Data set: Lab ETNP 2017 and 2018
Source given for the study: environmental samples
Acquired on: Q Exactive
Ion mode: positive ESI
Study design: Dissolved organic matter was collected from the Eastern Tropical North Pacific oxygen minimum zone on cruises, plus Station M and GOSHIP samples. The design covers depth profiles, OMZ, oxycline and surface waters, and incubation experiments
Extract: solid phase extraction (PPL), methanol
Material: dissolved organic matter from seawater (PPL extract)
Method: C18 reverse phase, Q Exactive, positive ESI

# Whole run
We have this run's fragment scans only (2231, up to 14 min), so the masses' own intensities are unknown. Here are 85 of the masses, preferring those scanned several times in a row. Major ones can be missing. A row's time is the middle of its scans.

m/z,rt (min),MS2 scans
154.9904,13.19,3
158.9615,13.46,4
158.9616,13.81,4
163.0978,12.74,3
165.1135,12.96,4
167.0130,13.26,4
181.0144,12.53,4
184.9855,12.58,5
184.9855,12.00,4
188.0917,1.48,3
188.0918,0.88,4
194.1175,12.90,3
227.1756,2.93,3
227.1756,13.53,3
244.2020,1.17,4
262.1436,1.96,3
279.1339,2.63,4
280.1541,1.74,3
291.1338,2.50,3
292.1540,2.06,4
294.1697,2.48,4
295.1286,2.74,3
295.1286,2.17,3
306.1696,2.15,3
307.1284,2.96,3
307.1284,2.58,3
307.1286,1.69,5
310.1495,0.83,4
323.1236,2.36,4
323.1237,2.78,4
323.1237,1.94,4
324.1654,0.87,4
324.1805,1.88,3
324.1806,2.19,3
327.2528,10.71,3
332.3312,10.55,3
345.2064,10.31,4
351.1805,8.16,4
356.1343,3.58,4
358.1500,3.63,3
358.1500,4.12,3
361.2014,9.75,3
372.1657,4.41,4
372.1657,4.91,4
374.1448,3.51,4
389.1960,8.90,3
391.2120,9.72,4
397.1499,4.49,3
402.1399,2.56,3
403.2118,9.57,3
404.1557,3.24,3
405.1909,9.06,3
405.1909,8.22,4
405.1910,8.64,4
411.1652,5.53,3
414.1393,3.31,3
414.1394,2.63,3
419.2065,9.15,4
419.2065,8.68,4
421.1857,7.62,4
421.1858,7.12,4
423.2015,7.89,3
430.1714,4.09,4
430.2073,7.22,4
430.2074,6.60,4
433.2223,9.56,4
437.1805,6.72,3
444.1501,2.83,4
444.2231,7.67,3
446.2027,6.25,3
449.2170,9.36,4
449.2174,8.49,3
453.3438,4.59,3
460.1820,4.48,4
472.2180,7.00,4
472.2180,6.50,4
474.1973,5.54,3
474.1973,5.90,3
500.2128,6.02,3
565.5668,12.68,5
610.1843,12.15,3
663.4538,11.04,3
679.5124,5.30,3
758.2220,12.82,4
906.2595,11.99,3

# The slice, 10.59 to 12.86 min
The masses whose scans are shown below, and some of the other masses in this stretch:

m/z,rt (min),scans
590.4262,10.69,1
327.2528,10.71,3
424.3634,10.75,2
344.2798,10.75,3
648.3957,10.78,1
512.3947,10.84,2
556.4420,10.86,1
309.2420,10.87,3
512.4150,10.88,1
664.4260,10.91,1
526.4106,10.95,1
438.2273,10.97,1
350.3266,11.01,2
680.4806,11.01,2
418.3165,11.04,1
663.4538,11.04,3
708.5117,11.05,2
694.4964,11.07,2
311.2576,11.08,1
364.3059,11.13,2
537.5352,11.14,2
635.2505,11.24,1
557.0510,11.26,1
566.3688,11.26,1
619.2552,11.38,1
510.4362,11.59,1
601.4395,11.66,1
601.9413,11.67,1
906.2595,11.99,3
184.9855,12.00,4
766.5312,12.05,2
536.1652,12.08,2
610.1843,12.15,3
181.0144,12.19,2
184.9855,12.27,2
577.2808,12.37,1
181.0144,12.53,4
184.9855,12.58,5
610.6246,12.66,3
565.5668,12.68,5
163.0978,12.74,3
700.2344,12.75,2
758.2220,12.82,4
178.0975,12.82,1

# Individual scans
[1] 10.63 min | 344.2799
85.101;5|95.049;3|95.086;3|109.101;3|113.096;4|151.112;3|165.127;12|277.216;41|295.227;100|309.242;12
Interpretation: Composition C19H38NO4+; not identified further.
Annotated peaks:
85.101: C6H13+
165.127: C11H17O+
277.216: C18H29O2+
295.227: C18H31O3+
309.242: C19H33O3+

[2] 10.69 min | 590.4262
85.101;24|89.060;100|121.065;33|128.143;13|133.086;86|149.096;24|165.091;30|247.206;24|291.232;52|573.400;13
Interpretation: Composition C31H60NO9+; not identified further. Class: Phenol ethers.
Annotated peaks:
85.101: C6H13+
121.065: C8H9O+
149.096: C10H13O+
165.091: C10H13O2+
247.206: C17H27O+
291.232: C19H31O2+
573.400: C31H57O9+

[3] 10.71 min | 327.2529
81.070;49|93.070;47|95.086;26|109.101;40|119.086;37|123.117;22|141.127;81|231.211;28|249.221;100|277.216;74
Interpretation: Ion C19H35O4+, likely [M+H]+ of C19H34O4; structure open.
Annotated peaks:
81.070: C6H9+
93.070: C7H9+
95.086: C7H11+
109.101: C8H13+
119.086: C9H11+
123.117: C9H15+
141.127: C9H17O+
231.211: C17H27+
249.221: C17H29O+
277.216: C18H29O2+

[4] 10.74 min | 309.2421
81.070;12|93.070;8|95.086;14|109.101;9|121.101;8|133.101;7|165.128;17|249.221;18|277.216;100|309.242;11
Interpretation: Composition C19H33O3+; not identified further.
Annotated peaks:
81.070: C6H9+
93.070: C7H9+
95.086: C7H11+
109.101: C8H13+
121.101: C9H13+
133.101: C10H13+
165.128: C11H17O+
249.221: C17H29O+
277.216: C18H29O2+
309.242: precursor

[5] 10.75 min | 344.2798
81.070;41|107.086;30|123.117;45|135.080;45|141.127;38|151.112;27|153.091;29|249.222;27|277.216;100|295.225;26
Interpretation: Elutes with scan 3, and the two masses fit one molecule, C19H34O4, as [M+H]+ there and [M+NH4]+ here. So this ion is probably C19H38NO4+.
Annotated peaks:
81.070: C6H9+
107.086: C8H11+
123.117: C9H15+
135.080: C9H11O+
141.127: C9H17O+
151.112: C10H15O+
153.091: C9H13O2+
249.222: C17H29O+
277.216: C18H29O2+

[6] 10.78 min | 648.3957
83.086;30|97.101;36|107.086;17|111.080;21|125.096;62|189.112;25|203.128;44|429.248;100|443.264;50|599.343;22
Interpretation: Ion C32H58NO12+, likely [M+NH4]+ of C32H54O12; structure open.
Annotated peaks:
83.086: C6H11+
97.101: C7H13+
107.086: C8H11+
111.080: C7H11O+
125.096: C8H13O+
189.112: C9H17O4+
203.128: C10H19O4+
429.248: C22H37O8+
443.264: C23H39O8+
599.343: C31H51O11+

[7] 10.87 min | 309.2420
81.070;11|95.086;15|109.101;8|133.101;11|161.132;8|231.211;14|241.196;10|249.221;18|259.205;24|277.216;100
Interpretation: Composition C19H33O3+; not identified further.
Annotated peaks:
81.070: C6H9+
95.086: C7H11+
109.101: C8H13+
133.101: C10H13+
161.132: C12H17+
231.211: C17H27+
241.196: C18H25+
249.221: C17H29O+
259.205: C18H27O+
277.216: C18H29O2+

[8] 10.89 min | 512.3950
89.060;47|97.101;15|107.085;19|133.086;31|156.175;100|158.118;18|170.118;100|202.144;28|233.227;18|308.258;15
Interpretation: Composition C29H54NO6+; not identified further.
Annotated peaks:
97.101: C7H13+
107.085: C8H11+
156.175: C10H22N+
158.118: C8H16NO2+
170.118: C9H16NO2+
202.144: C10H20NO3+
233.227: C17H29+
308.258: C19H34NO2+

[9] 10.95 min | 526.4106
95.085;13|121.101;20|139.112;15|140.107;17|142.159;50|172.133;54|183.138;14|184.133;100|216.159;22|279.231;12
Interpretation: Composition C30H56NO6+; not identified further.
Annotated peaks:
95.085: C7H11+
121.101: C9H13+
139.112: C9H15O+
140.107: C8H14NO+
142.159: C9H20N+
172.133: C9H18NO2+
183.138: C11H19O2+
184.133: C10H18NO2+
216.159: C11H22NO3+
279.231: C18H31O2+

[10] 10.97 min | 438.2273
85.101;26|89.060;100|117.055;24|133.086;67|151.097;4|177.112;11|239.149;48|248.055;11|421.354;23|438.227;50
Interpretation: Low-mass fragments fit 133.086 C6H13O3+, 117.055 C5H9O3+, 89.060 C4H9O2+, 85.101 C6H13+. Often a marker: 133.086 (polyethylene glycol unit), 89.060 (polyethylene glycol unit); isomers are possible. No formula scored well. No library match.

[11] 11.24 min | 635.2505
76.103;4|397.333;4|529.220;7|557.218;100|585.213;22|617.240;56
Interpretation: Mass differences fit H2O to 617.240. Ranked ion formulas (unconfirmed): C35H39O11+ 0.82; C36H35N4O7+ 0.15. Top candidate: [M+H]+ of C35H38O11. Assuming C35H39O11+: peaks explained: 617.240 C35H37O10+, 585.213 C34H33O9+, 557.218 C33H33O8+, 529.220 C32H33O7+. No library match.

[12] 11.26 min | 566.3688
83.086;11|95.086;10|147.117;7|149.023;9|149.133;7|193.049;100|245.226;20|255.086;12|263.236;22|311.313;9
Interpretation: Ion C31H52NO8+, likely [M+NH4]+ of C31H48O8; structure open.
Annotated peaks:
83.086: C6H11+
95.086: C7H11+
147.117: C11H15+
149.023: C8H5O3+
149.133: C11H17+
193.049: C10H9O4+
245.226: C18H29+
255.086: C12H15O6+
263.236: C18H31O+

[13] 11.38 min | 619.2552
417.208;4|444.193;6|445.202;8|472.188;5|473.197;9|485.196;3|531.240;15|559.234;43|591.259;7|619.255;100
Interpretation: Ion C36H35N4O6+, likely [M+H]+ of C36H34N4O6; structure open.
Annotated peaks:
444.193: C26H26N3O4+
472.188: C27H26N3O5+
473.197: C30H25N4O2+
531.240: C33H31N4O3+
559.234: C34H31N4O4+
591.259: C35H35N4O5+
619.255: precursor

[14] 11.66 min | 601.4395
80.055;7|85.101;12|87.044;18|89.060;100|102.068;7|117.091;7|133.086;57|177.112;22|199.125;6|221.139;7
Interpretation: Low-mass fragments fit 133.086 C6H13O3+, 89.060 C4H9O2+, 87.044 C4H7O2+, 85.101 C6H13+. Often a marker: 133.086 (polyethylene glycol unit), 89.060 (polyethylene glycol unit); isomers are possible. No formula scored well. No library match.

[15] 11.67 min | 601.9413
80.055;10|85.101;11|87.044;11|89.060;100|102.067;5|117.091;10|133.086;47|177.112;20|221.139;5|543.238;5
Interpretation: Low-mass fragments fit 89.060 C4H9O2+, 87.044 C4H7O2+, 85.101 C6H13+. Often a marker: 89.060 (polyethylene glycol unit); isomers are possible. No formula scored well. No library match.

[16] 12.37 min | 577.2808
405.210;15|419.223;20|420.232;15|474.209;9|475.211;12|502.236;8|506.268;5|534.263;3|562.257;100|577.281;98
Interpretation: Ranked ion formulas (unconfirmed): C29H46NaO8S+ 0.14. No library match.

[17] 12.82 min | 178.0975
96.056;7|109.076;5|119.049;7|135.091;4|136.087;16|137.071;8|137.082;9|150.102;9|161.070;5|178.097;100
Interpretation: Composition C9H12N3O+; not identified further.
Annotated peaks:
96.056: C4H6N3+
109.076: C6H9N2+
119.049: C8H7O+
135.091: C8H11N2+
136.087: C7H10N3+
137.071: C7H9N2O+
150.102: C8H12N3+
161.070: C9H9N2O+
178.097: precursor

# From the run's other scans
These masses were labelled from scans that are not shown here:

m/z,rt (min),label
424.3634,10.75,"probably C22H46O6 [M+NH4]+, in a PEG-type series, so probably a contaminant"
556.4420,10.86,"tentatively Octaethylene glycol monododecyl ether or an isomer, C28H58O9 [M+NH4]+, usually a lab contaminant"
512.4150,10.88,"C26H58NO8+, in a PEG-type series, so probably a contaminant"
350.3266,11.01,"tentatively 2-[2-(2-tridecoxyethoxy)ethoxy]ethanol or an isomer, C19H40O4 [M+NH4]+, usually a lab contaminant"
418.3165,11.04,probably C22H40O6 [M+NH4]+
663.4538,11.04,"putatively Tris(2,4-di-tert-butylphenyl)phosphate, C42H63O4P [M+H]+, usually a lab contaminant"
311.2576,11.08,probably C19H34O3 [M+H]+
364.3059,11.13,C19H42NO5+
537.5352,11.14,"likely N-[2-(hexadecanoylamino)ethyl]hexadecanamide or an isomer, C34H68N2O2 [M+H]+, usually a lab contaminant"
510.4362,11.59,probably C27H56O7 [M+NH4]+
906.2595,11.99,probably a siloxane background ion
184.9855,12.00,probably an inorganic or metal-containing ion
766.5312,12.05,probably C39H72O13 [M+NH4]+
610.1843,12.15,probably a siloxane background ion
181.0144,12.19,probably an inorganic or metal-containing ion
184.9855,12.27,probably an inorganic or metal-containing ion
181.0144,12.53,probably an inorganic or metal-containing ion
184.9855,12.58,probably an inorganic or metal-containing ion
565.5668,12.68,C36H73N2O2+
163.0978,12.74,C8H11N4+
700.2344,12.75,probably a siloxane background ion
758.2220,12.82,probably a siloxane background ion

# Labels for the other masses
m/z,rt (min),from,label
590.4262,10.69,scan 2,"C31H60NO9+, in a PEG-type series, so probably a contaminant"
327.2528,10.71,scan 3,probably C19H34O4 [M+H]+
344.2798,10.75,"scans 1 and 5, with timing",probably [M+NH4]+ of the molecule that gives 327.2528 (C19H34O4)
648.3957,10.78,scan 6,probably C32H54O12 [M+NH4]+
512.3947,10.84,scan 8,C29H54NO6+
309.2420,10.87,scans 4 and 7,C19H33O3+
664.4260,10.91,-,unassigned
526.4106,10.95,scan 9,C30H56NO6+
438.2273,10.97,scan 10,unassigned
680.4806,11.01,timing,"probably [M+NH4]+ of the molecule that gives 663.4538 (putatively Tris(2,4-di-tert-butylphenyl)phosphate), usually a lab contaminant"
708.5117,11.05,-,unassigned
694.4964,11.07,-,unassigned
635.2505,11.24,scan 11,unassigned
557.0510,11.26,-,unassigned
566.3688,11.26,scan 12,probably C31H48O8 [M+NH4]+
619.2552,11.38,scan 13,probably C36H34N4O6 [M+H]+
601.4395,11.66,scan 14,unassigned
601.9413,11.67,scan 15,unassigned
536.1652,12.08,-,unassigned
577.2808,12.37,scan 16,unassigned
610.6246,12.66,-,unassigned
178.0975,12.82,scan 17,C9H12N3O+

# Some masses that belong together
- At 10.71 min, 2 masses probably come from one molecule, C19H34O4: 327.2528 [M+H]+ and 344.2798 [M+NH4]+.
- At 11.04 min, 2 masses probably come from one molecule, putatively Tris(2,4-di-tert-butylphenyl)phosphate (C42H63O4P), usually a lab contaminant: 663.4538 [M+H]+ and 680.4806 [M+NH4]+.